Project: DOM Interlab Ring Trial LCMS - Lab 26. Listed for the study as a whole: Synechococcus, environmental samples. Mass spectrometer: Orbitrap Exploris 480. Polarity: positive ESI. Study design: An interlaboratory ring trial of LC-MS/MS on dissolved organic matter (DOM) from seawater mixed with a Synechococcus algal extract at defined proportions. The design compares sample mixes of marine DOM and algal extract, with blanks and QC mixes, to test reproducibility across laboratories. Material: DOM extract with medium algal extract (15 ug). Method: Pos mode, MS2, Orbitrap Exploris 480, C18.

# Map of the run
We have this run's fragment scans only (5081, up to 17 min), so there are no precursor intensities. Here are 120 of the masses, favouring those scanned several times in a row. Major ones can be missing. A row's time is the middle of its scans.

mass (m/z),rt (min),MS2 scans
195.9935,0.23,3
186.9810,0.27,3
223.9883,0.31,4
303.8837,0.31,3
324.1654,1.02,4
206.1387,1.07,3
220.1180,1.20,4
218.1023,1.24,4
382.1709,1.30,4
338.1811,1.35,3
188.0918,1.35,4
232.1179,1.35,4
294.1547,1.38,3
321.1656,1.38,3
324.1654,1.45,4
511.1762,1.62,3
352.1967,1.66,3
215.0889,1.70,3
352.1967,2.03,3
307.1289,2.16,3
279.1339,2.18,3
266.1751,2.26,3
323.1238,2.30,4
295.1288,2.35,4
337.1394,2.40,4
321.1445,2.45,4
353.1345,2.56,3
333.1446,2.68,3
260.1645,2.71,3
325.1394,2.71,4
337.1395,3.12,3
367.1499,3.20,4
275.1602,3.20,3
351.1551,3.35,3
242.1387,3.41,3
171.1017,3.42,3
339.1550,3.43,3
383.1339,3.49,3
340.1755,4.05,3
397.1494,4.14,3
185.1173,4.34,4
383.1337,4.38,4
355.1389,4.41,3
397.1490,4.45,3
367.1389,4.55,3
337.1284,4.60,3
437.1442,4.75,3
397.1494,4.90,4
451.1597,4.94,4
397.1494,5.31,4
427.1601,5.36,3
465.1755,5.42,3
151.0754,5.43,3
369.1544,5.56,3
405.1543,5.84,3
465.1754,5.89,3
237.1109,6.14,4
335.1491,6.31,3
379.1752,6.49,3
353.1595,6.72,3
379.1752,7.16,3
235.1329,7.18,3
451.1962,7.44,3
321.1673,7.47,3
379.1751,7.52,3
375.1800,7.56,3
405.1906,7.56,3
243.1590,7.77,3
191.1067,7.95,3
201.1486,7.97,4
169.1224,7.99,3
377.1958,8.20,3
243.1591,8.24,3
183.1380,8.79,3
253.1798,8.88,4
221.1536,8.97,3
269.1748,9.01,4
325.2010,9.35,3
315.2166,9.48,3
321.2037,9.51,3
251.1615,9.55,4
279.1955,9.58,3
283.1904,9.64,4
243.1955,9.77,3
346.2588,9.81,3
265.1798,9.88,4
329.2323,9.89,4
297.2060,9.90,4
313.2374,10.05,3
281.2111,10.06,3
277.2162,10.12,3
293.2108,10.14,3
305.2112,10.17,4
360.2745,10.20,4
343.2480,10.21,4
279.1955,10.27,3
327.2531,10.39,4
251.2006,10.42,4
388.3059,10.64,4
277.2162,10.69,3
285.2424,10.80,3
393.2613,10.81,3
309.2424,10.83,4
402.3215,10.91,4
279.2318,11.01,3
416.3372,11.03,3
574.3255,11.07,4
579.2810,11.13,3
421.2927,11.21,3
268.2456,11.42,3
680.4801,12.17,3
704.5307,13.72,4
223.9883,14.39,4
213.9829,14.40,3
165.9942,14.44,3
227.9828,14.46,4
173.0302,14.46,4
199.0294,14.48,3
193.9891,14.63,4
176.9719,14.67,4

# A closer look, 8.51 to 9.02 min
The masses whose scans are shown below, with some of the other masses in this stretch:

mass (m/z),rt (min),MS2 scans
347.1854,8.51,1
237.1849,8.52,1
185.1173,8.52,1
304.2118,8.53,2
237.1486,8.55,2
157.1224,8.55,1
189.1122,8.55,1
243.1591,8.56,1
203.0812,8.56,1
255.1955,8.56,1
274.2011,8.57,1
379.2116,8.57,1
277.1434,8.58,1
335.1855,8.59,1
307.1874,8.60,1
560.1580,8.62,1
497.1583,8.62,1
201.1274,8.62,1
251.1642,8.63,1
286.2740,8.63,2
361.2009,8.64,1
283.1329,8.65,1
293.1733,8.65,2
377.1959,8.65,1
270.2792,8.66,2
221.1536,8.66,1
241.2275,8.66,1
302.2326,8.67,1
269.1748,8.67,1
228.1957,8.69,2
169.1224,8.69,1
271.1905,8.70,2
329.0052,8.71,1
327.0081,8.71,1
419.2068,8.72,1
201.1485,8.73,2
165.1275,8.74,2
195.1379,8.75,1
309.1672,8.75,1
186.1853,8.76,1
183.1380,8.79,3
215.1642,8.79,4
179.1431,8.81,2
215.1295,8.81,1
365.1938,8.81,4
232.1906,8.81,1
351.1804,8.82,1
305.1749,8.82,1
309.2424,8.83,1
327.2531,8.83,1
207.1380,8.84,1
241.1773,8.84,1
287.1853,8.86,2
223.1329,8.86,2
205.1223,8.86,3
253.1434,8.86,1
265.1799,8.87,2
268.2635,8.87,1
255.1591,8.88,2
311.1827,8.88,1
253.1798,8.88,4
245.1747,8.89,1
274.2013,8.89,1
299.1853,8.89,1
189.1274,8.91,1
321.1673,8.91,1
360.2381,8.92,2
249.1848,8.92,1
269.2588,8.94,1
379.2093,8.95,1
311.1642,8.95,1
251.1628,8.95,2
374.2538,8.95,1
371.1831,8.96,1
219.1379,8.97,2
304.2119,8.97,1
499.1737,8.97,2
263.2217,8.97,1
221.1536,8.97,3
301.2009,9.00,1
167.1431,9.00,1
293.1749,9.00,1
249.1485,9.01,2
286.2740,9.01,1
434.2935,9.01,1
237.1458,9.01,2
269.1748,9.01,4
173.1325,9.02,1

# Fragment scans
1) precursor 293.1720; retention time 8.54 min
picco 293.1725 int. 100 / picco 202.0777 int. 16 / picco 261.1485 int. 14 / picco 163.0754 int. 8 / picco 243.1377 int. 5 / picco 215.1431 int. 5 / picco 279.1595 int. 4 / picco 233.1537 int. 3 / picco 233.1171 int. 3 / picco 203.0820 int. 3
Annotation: Tentative composition C15H26NaO4+.

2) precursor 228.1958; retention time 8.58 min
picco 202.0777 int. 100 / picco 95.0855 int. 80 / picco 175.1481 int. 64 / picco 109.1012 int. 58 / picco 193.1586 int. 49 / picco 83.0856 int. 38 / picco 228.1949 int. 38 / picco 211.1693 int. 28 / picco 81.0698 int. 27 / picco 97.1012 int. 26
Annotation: Ion formula C13H26NO2+; adduct and structure open.
Peak assignments:
m/z 228.1949 precursor
m/z 211.1693 C13H23O2+ loss of NH3
m/z 193.1586 C13H21O+ loss of H2O + NH3
m/z 175.1481 C13H19+ loss of 2 H2O + NH3
m/z 109.1012 C8H13+
m/z 97.1012 C7H13+
m/z 95.0855 C7H11+
m/z 83.0856 C6H11+
m/z 81.0698 C6H9+

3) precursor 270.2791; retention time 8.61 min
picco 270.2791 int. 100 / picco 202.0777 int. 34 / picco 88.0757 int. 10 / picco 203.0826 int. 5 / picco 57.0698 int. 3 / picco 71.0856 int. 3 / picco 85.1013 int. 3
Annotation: Likely formula C17H35NO ([M+H]+, ion C17H36NO+).

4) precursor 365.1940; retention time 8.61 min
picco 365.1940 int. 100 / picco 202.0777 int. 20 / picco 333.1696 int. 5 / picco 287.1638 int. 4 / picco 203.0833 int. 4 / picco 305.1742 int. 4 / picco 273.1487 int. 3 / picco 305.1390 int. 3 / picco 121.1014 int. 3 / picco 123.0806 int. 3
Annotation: Reads as metal adduct ion.

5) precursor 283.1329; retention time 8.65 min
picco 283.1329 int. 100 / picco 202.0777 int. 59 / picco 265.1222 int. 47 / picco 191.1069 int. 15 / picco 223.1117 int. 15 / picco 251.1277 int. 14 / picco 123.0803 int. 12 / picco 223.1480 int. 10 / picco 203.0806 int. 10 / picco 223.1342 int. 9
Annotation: Ion formula C18H19O3+; adduct and structure open.
Peak assignments:
m/z 283.1329 precursor
m/z 265.1222 C18H17O2+ loss of H2O
m/z 223.1117 C16H15O+ loss of C2H4O2
m/z 191.1069 C12H15O2+ loss of C6H4O
m/z 123.0803 C8H11O+

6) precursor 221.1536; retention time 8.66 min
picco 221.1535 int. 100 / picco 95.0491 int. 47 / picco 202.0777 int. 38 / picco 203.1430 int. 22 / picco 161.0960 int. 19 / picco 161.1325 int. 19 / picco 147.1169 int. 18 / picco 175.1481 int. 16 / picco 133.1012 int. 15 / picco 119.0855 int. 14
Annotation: Ion formula C14H21O2+; adduct and structure open.
Peak assignments:
m/z 221.1535 precursor
m/z 203.1430 C14H19O+ loss of H2O
m/z 175.1481 C13H19+ loss of CH2O2
m/z 161.1325 C12H17+ loss of C2H4O2
m/z 161.0960 C11H13O+ loss of C3H8O
m/z 147.1169 C11H15+ loss of C3H6O2
m/z 133.1012 C10H13+ loss of C4H8O2
m/z 119.0855 C9H11+
m/z 95.0491 C6H7O+

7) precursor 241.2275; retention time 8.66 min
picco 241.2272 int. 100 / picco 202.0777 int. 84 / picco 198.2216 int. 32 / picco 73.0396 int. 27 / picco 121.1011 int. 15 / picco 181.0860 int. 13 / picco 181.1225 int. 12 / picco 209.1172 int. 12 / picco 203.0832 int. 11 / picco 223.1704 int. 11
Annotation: Tentative composition C14H29N2O+. The call may need more than this one scan.

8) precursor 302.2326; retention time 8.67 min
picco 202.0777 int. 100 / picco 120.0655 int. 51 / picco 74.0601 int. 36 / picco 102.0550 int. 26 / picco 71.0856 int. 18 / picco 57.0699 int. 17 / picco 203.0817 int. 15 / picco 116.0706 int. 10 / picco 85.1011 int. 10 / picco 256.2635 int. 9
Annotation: Ion formula C16H32NO4+; adduct and structure open.
Peak assignments:
m/z 85.1011 C6H13+
m/z 71.0856 C5H11+
m/z 57.0699 C4H9+

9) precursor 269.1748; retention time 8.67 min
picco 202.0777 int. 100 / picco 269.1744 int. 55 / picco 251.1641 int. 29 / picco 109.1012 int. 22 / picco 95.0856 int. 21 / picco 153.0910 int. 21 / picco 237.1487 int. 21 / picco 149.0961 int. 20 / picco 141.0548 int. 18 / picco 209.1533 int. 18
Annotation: Likely formula C15H24O4 ([M+H]+, ion C15H25O4+).
Peak assignments:
m/z 269.1744 precursor
m/z 251.1641 C15H23O3+ loss of H2O
m/z 237.1487 C14H21O3+ loss of CH4O
m/z 209.1533 C13H21O2+ loss of C2H4O2
m/z 153.0910 C9H13O2+
m/z 149.0961 C10H13O+
m/z 141.0548 C7H9O3+
m/z 109.1012 C8H13+
m/z 95.0856 C7H11+

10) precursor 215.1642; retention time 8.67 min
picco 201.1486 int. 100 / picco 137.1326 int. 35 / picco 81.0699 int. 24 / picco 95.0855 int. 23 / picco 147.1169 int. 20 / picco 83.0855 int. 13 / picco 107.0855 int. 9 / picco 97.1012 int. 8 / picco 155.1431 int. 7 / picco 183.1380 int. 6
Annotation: Likely formula C12H22O3 ([M+H]+, ion C12H23O3+).
Peak assignments:
m/z 201.1486 C11H21O3+ loss of CH2
m/z 183.1380 C11H19O2+ loss of CH4O
m/z 155.1431 C10H19O+ loss of C2H4O2
m/z 147.1169 C11H15+
m/z 137.1326 C10H17+ loss of C2H6O3
m/z 107.0855 C8H11+
m/z 97.1012 C7H13+
m/z 95.0855 C7H11+
m/z 83.0855 C6H11+
m/z 81.0699 C6H9+

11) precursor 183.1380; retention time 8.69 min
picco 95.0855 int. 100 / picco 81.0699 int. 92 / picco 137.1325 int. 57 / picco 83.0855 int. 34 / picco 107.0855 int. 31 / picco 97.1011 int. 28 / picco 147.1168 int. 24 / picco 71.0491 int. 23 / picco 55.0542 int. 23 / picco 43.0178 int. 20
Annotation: Ion formula C11H19O2+; adduct and structure open.
Peak assignments:
m/z 147.1168 C11H15+ loss of 2 H2O
m/z 137.1325 C10H17+ loss of CH2O2
m/z 107.0855 C8H11+ loss of C3H8O2
m/z 97.1011 C7H13+ loss of C4H6O2
m/z 95.0855 C7H11+ loss of C4H8O2
m/z 83.0855 C6H11+
m/z 81.0699 C6H9+
m/z 71.0491 C4H7O+
m/z 55.0542 C4H7+
m/z 43.0178 C2H3O+

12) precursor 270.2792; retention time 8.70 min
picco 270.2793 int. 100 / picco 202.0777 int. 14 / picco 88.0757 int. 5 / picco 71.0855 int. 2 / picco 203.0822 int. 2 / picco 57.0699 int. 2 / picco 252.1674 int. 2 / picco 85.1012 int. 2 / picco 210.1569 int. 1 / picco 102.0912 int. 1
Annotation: Likely formula C17H35NO ([M+H]+, ion C17H36NO+).

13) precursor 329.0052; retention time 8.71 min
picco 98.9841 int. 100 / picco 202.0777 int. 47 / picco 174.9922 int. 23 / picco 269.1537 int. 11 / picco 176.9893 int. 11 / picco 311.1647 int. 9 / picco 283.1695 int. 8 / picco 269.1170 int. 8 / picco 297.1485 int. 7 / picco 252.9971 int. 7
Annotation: Likely formula C9H18Cl3O4P ([M+H]+, ion C9H19Cl3O4P+). What was isolated is the M+2 isotope of that ion.

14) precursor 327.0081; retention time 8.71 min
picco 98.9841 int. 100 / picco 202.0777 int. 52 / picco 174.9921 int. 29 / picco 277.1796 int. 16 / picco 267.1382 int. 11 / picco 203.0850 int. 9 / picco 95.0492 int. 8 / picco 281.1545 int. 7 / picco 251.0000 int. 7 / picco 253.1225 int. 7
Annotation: Likely formula C9H18Cl3O4P ([M+H]+, ion C9H19Cl3O4P+). Class: Organic phosphoric acids and derivatives.
Peak assignments:
m/z 95.0492 C6H7O+
Ranked candidates for C9H18Cl3O4P [M+H]+:
0.18 Tris(1-chloro-2-propyl)phosphate, CC(CCl)OP(=O)(OC(C)CCl)OC(C)CCl
0.14 Tris(2-chloropropyl) phosphate, CC(Cl)COP(=O)(OCC(C)Cl)OCC(C)Cl
0.68 something else

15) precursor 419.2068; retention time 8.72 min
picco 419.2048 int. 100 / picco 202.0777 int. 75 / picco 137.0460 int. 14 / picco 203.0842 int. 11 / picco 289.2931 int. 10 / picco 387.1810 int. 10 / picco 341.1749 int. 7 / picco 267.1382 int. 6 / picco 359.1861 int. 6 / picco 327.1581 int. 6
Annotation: Likely formula C23H30O7 ([M+H]+, ion C23H31O7+).
Peak assignments:
m/z 419.2048 precursor
m/z 387.1810 C22H27O6+ loss of CH4O
m/z 359.1861 C21H27O5+ loss of C2H4O2
m/z 341.1749 C21H25O4+ loss of C2H6O3
m/z 327.1581 C20H23O4+ loss of C3H8O3
m/z 267.1382 C18H19O2+
Ranked candidates for C23H30O7 [M+H]+:
0.20 CCOC1CC(C(=O)OC)C2(C)CCC3C(=O)OC(c4ccoc4)CC3(C)C2C1=O
0.80 something else

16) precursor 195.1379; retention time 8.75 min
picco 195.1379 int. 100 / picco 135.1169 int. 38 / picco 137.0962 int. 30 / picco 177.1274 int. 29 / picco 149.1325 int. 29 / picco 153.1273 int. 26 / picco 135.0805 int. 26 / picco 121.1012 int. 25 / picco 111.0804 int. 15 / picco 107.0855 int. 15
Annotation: Ion formula C12H19O2+; adduct and structure open.
Peak assignments:
m/z 195.1379 precursor
m/z 177.1274 C12H17O+ loss of H2O
m/z 153.1273 C10H17O+ loss of C2H2O
m/z 149.1325 C11H17+ loss of CH2O2
m/z 137.0962 C9H13O+ loss of C3H6O
m/z 135.1169 C10H15+ loss of C2H4O2
m/z 135.0805 C9H11O+ loss of C3H8O
m/z 121.1012 C9H13+ loss of C3H6O2
m/z 111.0804 C7H11O+ loss of C5H8O
m/z 107.0855 C8H11+ loss of C4H8O2

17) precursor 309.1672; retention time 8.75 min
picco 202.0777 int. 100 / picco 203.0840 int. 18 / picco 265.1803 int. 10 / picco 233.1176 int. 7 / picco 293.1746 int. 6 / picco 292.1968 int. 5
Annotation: Ion formula C15H26NaO5+; adduct and structure open. This ion alone may not settle the call. Much of the strong signal is not assigned to this ion.

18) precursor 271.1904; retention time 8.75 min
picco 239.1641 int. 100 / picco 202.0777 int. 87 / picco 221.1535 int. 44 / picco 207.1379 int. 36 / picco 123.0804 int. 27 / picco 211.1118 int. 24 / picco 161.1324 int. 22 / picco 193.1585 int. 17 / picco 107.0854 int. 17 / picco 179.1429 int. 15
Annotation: Likely formula C15H26O4 ([M+H]+, ion C15H27O4+).
Peak assignments:
m/z 239.1641 C14H23O3+ loss of CH4O
m/z 221.1535 C14H21O2+
m/z 207.1379 C13H19O2+
m/z 193.1585 C13H21O+ loss of C2H6O3
m/z 179.1429 C12H19O+ loss of C3H8O3
m/z 161.1324 C12H17+
m/z 123.0804 C8H11O+
m/z 107.0854 C8H11+

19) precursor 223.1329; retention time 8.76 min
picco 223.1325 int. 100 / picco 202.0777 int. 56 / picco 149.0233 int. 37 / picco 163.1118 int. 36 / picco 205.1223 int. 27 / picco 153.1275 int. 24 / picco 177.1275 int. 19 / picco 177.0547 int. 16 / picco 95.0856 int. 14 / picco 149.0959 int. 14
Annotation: Ion formula C13H19O3+; adduct and structure open.
Peak assignments:
m/z 223.1325 precursor
m/z 205.1223 C13H17O2+ loss of H2O
m/z 177.1275 C12H17O+ loss of CH2O2
m/z 163.1118 C11H15O+ loss of C2H4O2
m/z 153.1275 C10H17O+ loss of C3H2O2
m/z 149.0959 C10H13O+ loss of C3H6O2
m/z 95.0856 C7H11+

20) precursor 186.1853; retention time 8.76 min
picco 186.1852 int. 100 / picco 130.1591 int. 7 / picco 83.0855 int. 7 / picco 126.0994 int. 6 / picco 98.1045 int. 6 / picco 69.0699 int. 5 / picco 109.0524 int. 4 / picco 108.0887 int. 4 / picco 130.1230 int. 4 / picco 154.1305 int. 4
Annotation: Tentative composition C11H24NO+.

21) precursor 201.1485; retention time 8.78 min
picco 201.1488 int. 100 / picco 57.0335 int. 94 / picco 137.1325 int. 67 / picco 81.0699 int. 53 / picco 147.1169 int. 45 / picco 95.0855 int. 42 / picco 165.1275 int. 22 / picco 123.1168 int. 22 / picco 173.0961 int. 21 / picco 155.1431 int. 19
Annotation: Ion formula C11H21O3+; adduct and structure open. May be an in-source fragment.
Peak assignments:
m/z 201.1488 precursor
m/z 165.1275 C11H17O+ loss of 2 H2O
m/z 155.1431 C10H19O+ loss of CH2O2
m/z 147.1169 C11H15+ loss of 3 H2O
m/z 137.1325 C10H17+ loss of CH2O2 + H2O
m/z 123.1168 C9H15+ loss of C2H6O3
m/z 95.0855 C7H11+
m/z 81.0699 C6H9+
m/z 57.0335 C3H5O+

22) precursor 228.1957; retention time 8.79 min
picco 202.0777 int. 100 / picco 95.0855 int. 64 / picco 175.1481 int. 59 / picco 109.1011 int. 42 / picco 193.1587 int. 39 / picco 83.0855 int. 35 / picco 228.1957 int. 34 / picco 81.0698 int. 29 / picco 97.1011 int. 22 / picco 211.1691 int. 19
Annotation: Ion formula C13H26NO2+; adduct and structure open.
Peak assignments:
m/z 228.1957 precursor
m/z 211.1691 C13H23O2+ loss of NH3
m/z 193.1587 C13H21O+ loss of H2O + NH3
m/z 175.1481 C13H19+ loss of 2 H2O + NH3
m/z 109.1011 C8H13+
m/z 97.1011 C7H13+
m/z 95.0855 C7H11+
m/z 83.0855 C6H11+
m/z 81.0698 C6H9+

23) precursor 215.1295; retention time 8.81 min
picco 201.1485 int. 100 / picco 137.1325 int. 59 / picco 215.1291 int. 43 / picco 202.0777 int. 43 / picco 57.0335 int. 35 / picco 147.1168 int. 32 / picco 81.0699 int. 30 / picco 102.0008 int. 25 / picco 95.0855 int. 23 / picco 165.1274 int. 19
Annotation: Tentative composition C11H20NOS+. What was isolated is the M+1 isotope of that ion.

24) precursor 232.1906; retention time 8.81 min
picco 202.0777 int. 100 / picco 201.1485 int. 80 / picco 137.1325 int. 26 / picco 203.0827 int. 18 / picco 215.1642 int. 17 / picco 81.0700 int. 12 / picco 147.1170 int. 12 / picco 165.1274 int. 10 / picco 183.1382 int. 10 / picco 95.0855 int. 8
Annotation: Likely formula C12H22O3 ([M+NH4]+, ion C12H26NO3+).
Peak assignments:
m/z 215.1642 C12H23O3+ loss of NH3
m/z 201.1485 C11H21O3+ loss of CH5N
m/z 183.1382 C11H19O2+
m/z 165.1274 C11H17O+
m/z 147.1170 C11H15+
m/z 137.1325 C10H17+
m/z 95.0855 C7H11+
m/z 81.0700 C6H9+

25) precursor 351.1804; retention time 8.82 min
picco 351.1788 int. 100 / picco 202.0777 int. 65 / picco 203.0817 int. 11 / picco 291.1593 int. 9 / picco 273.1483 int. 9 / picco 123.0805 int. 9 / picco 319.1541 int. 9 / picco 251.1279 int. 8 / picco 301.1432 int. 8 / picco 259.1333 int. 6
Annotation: Tentative composition C19H27O6+. This ion alone may not settle the call.
Peak assignments:
m/z 351.1788 precursor
m/z 319.1541 C18H23O5+ loss of CH4O
m/z 301.1432 C18H21O4+
m/z 291.1593 C17H23O4+ loss of C2H4O2
m/z 273.1483 C17H21O3+ loss of C2H6O3
m/z 259.1333 C16H19O3+ loss of C3H8O3
m/z 251.1279 C14H19O4+
m/z 123.0805 C8H11O+

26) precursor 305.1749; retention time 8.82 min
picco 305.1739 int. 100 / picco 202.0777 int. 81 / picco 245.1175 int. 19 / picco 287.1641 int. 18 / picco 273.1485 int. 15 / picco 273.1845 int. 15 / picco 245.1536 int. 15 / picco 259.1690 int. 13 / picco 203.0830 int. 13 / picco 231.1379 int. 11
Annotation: Ion formula C18H25O4+; adduct and structure open.
Peak assignments:
m/z 305.1739 precursor
m/z 287.1641 C18H23O3+ loss of H2O
m/z 273.1485 C17H21O3+ loss of CH4O
m/z 259.1690 C17H23O2+ loss of CH2O2
m/z 245.1536 C16H21O2+ loss of C2H4O2
m/z 245.1175 C15H17O3+ loss of C3H8O
m/z 231.1379 C15H19O2+ loss of C3H6O2

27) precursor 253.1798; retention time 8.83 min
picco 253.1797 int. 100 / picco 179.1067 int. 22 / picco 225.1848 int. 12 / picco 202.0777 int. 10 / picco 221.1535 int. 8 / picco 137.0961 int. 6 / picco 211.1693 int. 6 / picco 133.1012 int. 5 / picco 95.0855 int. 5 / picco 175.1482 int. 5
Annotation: Ion formula C15H25O3+; adduct and structure open.
Peak assignments:
m/z 253.1797 precursor
m/z 225.1848 C14H25O2+ loss of CO
m/z 221.1535 C14H21O2+ loss of CH4O
m/z 211.1693 C13H23O2+ loss of C2H2O
m/z 179.1067 C11H15O2+ loss of C4H10O
m/z 175.1482 C13H19+ loss of C2H6O3
m/z 137.0961 C9H13O+
m/z 133.1012 C10H13+
m/z 95.0855 C7H11+

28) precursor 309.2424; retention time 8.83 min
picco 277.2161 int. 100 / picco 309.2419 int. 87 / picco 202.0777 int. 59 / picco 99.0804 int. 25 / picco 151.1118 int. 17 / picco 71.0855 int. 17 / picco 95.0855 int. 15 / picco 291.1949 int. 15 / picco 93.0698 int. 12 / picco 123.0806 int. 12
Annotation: Likely formula C19H32O3 ([M+H]+, ion C19H33O3+).
Peak assignments:
m/z 309.2419 precursor
m/z 277.2161 C18H29O2+ loss of CH4O
m/z 151.1118 C10H15O+
m/z 123.0806 C8H11O+
m/z 99.0804 C6H11O+
m/z 95.0855 C7H11+
m/z 93.0698 C7H9+
m/z 71.0855 C5H11+

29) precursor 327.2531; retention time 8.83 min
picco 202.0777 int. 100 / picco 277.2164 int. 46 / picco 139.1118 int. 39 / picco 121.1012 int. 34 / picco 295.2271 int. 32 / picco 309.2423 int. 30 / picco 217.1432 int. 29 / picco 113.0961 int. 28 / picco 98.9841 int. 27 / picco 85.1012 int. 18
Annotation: Tentative composition C19H35O4+. This scan alone may not settle the call.
Peak assignments:
m/z 309.2423 C19H33O3+ loss of H2O
m/z 295.2271 C18H31O3+ loss of CH4O
m/z 277.2164 C18H29O2+
m/z 217.1432 C11H21O4+
m/z 139.1118 C9H15O+
m/z 121.1012 C9H13+
m/z 113.0961 C7H13O+
m/z 85.1012 C6H13+
Ranked candidates for C19H36O5 [M+H-H2O]+:
0.18 bempedoic acid, CC(C)(CCCCCC(O)CCCCCC(C)(C)C(=O)O)C(=O)O
0.82 something else

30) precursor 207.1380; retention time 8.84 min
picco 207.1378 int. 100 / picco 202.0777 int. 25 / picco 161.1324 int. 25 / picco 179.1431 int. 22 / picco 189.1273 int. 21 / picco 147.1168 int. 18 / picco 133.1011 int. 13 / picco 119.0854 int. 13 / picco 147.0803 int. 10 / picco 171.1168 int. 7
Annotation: Ion formula C13H19O2+; adduct and structure open.
Peak assignments:
m/z 207.1378 precursor
m/z 189.1273 C13H17O+ loss of H2O
m/z 179.1431 C12H19O+ loss of CO
m/z 171.1168 C13H15+ loss of 2 H2O
m/z 161.1324 C12H17+ loss of CH2O2
m/z 147.1168 C11H15+ loss of C2H4O2
m/z 147.0803 C10H11O+ loss of C3H8O
m/z 133.1011 C10H13+ loss of C3H6O2
m/z 119.0854 C9H11+ loss of C4H8O2

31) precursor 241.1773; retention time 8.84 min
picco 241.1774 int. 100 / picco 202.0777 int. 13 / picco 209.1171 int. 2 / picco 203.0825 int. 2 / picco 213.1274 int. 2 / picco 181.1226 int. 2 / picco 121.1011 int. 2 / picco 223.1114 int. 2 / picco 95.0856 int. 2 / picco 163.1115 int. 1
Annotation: No annotation.

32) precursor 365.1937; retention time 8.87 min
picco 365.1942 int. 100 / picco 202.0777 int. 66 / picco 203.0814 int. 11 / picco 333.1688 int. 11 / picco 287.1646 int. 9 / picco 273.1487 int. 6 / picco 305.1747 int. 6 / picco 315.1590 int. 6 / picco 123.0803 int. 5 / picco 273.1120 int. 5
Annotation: Reads as metal adduct ion.

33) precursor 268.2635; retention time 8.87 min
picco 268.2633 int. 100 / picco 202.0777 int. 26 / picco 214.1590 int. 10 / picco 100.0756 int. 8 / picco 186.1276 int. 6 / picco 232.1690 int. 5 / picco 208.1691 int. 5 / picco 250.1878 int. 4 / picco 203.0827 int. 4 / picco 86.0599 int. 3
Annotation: Tentative composition C17H34NO+. The call may need more than this one scan.

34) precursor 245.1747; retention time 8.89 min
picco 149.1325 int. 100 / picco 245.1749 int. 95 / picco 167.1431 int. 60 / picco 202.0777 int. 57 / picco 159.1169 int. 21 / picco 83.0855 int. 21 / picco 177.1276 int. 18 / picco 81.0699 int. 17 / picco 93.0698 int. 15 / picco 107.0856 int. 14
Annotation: Likely formula C13H24O4 ([M+H]+, ion C13H25O4+).
Peak assignments:
m/z 245.1749 precursor
m/z 177.1276 C12H17O+
m/z 167.1431 C11H19O+ loss of C2H6O3
m/z 159.1169 C12H15+
m/z 149.1325 C11H17+
m/z 107.0856 C8H11+
m/z 93.0698 C7H9+
m/z 83.0855 C6H11+
m/z 81.0699 C6H9+
Ranked candidates for C13H24O4 [M+H]+:
0.08 12-methoxy-12-oxododecanoic acid, COC(=O)CCCCCCCCCCC(=O)O
0.03 Brassylic acid, O=C(O)CCCCCCCCCCCC(=O)O
0.89 something else

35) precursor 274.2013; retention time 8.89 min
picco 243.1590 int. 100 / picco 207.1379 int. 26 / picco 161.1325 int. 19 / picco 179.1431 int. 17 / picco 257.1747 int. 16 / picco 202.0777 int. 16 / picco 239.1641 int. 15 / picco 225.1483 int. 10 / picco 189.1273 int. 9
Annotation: Ion formula C14H28NO4+; adduct and structure open.
Peak assignments:
m/z 257.1747 C14H25O4+ loss of NH3
m/z 243.1590 C13H23O4+ loss of CH5N
m/z 239.1641 C14H23O3+ loss of H2O + NH3
m/z 225.1483 C13H21O3+
m/z 207.1379 C13H19O2+
m/z 189.1273 C13H17O+
m/z 179.1431 C12H19O+
m/z 161.1325 C12H17+

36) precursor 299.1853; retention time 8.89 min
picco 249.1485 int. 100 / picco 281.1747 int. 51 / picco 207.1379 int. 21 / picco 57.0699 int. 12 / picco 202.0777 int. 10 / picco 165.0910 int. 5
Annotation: Likely formula C16H26O5 ([M+H]+, ion C16H27O5+).
Peak assignments:
m/z 281.1747 C16H25O4+ loss of H2O
m/z 249.1485 C15H21O3+
m/z 207.1379 C13H19O2+ loss of C3H8O3
m/z 165.0910 C10H13O2+
m/z 57.0699 C4H9+

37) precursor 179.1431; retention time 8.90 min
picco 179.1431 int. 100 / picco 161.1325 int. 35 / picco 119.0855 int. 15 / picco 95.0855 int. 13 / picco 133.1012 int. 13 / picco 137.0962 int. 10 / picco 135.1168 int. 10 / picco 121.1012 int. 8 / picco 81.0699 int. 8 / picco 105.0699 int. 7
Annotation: Ion formula C12H19O+; adduct and structure open.
Peak assignments:
m/z 179.1431 precursor
m/z 161.1325 C12H17+ loss of H2O
m/z 137.0962 C9H13O+ loss of C3H6
m/z 135.1168 C10H15+ loss of C2H4O
m/z 133.1012 C10H13+ loss of C2H6O
m/z 121.1012 C9H13+ loss of C3H6O
m/z 119.0855 C9H11+ loss of C3H8O
m/z 105.0699 C8H9+ loss of C4H10O
m/z 95.0855 C7H11+ loss of C5H8O
m/z 81.0699 C6H9+ loss of C6H10O

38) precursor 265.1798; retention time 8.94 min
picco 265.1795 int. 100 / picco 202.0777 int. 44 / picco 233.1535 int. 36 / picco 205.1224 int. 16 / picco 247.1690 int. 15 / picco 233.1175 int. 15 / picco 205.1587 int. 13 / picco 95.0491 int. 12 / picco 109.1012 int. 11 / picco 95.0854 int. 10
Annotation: Likely formula C16H24O3 ([M+H]+, ion C16H25O3+).
Peak assignments:
m/z 265.1795 precursor
m/z 247.1690 C16H23O2+ loss of H2O
m/z 233.1535 C15H21O2+ loss of CH4O
m/z 205.1587 C14H21O+ loss of C2H4O2
m/z 205.1224 C13H17O2+ loss of C3H8O
m/z 109.1012 C8H13+
m/z 95.0854 C7H11+
m/z 95.0491 C6H7O+

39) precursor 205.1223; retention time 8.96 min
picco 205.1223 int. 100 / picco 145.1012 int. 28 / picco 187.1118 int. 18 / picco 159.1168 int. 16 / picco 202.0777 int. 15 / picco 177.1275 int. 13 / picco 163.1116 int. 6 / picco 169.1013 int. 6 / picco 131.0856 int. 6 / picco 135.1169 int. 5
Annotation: Ion formula C13H17O2+; adduct and structure open. May be an in-source fragment.
Peak assignments:
m/z 205.1223 precursor
m/z 187.1118 C13H15O+ loss of H2O
m/z 177.1275 C12H17O+ loss of CO
m/z 169.1013 C13H13+ loss of 2 H2O
m/z 163.1116 C11H15O+ loss of C2H2O
m/z 159.1168 C12H15+ loss of CH2O2
m/z 145.1012 C11H13+ loss of C2H4O2
m/z 135.1169 C10H15+ loss of C3H2O2
m/z 131.0856 C10H11+ loss of C3H6O2

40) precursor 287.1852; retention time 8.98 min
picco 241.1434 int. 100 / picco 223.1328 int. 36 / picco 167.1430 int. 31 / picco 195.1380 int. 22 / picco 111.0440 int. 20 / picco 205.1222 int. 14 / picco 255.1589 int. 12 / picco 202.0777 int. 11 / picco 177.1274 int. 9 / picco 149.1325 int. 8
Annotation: Likely formula C15H26O5 ([M+H]+, ion C15H27O5+).
Peak assignments:
m/z 255.1589 C14H23O4+ loss of CH4O
m/z 241.1434 C13H21O4+ loss of C2H6O
m/z 223.1328 C13H19O3+
m/z 205.1222 C13H17O2+
m/z 195.1380 C12H19O2+ loss of C3H8O3
m/z 177.1274 C12H17O+
m/z 167.1430 C11H19O+
m/z 149.1325 C11H17+
m/z 111.0440 C6H7O2+

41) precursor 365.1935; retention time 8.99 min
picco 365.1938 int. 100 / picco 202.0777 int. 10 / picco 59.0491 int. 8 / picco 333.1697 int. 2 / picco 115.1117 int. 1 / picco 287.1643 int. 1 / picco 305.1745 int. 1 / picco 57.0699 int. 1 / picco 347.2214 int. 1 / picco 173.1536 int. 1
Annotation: Tentative composition C18H30NaO6+. This ion alone may not settle the call.
Peak assignments:
m/z 365.1938 precursor
m/z 305.1745 C18H25O4+
m/z 287.1643 C18H23O3+
m/z 173.1536 C10H21O2+
m/z 115.1117 C7H15O+
m/z 59.0491 C3H7O+
m/z 57.0699 C4H9+

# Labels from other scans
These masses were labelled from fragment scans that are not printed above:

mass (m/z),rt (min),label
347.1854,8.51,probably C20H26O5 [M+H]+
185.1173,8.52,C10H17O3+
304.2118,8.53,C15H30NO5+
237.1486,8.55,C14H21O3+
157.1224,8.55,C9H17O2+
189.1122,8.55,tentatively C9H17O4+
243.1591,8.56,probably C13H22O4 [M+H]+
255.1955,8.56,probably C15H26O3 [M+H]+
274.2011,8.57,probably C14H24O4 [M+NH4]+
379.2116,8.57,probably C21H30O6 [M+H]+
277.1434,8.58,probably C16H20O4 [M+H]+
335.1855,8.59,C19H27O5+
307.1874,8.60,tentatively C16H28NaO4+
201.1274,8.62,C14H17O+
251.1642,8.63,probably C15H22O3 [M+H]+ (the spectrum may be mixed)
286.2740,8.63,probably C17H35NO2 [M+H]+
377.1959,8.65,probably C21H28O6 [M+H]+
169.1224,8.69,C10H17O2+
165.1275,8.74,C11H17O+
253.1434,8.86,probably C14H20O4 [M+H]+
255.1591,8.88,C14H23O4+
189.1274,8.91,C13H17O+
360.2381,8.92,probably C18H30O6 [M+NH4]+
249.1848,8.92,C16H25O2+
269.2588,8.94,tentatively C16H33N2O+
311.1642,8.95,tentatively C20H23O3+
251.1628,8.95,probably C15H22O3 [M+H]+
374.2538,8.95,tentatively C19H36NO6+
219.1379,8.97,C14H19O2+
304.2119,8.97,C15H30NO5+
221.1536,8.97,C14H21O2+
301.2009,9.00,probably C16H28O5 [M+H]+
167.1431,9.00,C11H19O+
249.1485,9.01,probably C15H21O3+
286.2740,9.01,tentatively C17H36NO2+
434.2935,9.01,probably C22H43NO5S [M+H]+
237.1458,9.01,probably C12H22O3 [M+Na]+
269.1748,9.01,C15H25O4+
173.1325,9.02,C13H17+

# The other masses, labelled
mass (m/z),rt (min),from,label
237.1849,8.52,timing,probably [M+H-H2O]+ of the molecule that gives 255.1955 (C15H26O3)
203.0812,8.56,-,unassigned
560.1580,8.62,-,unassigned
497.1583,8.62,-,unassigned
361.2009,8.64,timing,probably [M+H-H2O]+ of the molecule that gives 379.2116 (C21H30O6)
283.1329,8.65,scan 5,C18H19O3+
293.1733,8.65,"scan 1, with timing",probably [M+Na]+ of the molecule that gives 271.1905 (C15H26O4)
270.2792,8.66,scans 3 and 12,probably C17H35NO [M+H]+
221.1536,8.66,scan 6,C14H21O2+
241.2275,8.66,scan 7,tentatively C14H29N2O+
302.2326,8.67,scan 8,C16H32NO4+
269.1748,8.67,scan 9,probably C15H24O4 [M+H]+
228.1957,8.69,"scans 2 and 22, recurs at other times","C13H26NO2+ (perhaps background, or a peak's tail)"
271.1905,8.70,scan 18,probably C15H26O4 [M+H]+
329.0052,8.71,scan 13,perhaps an isotope peak of C9H19Cl3O4P+
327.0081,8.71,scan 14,probably C9H18Cl3O4P [M+H]+
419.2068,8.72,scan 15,probably C23H30O7 [M+H]+
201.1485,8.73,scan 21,C11H21O3+
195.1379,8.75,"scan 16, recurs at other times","C12H19O2+ (perhaps background, or a peak's tail)"
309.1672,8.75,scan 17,probably C15H26NaO5+ (the spectrum may be mixed)
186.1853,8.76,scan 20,tentatively C11H24NO+
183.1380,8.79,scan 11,C11H19O2+
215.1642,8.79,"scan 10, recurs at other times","probably C12H22O3 [M+H]+ (perhaps background, or a peak's tail)"
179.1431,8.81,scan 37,"C12H19O+, in a PEG-type series, so probably a contaminant"
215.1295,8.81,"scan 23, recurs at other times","perhaps an isotope peak of C11H20NOS+ (perhaps background, or a peak's tail)"
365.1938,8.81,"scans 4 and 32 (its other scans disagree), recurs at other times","probably a metal adduct ion (perhaps background, or a peak's tail)"
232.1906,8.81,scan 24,probably C12H22O3 [M+NH4]+
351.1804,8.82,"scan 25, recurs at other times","tentatively C19H27O6+ (perhaps background, or a peak's tail)"
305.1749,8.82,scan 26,C18H25O4+
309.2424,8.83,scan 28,probably C19H32O3 [M+H]+
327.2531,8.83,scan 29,tentatively C19H35O4+
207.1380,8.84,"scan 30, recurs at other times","C13H19O2+ (perhaps background, or a peak's tail)"
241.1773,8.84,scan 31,unassigned
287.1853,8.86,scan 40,probably C15H26O5 [M+H]+
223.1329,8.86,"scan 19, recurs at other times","C13H19O3+ (perhaps background, or a peak's tail)"
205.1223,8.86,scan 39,C13H17O2+
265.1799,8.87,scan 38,probably C16H24O3 [M+H]+
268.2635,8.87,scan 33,tentatively C17H34NO+
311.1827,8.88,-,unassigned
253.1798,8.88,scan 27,C15H25O3+
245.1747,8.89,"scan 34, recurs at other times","probably C13H24O4 [M+H]+ (perhaps background, or a peak's tail)"
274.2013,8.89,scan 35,C14H28NO4+
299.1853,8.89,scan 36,probably C16H26O5 [M+H]+
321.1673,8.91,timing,probably [M+Na]+ of the molecule that gives 299.1853 (C16H26O5)
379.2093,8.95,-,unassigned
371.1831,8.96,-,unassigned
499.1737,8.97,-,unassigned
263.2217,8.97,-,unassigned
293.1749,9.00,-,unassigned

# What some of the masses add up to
- At 8.56 min, 2 masses probably come from one molecule, C15H26O3: 255.1955 [M+H]+ and 237.1849 [M+H-H2O]+.
- At 8.57 min, 2 masses probably come from one molecule, C21H30O6: 379.2116 [M+H]+ and 361.2009 [M+H-H2O]+.
- At 8.70 min, 2 masses probably come from one molecule, C15H26O4: 271.1905 [M+H]+ and 293.1733 [M+Na]+.
- At 8.89 min, 2 masses probably come from one molecule, C16H26O5: 299.1853 [M+H]+ and 321.1673 [M+Na]+.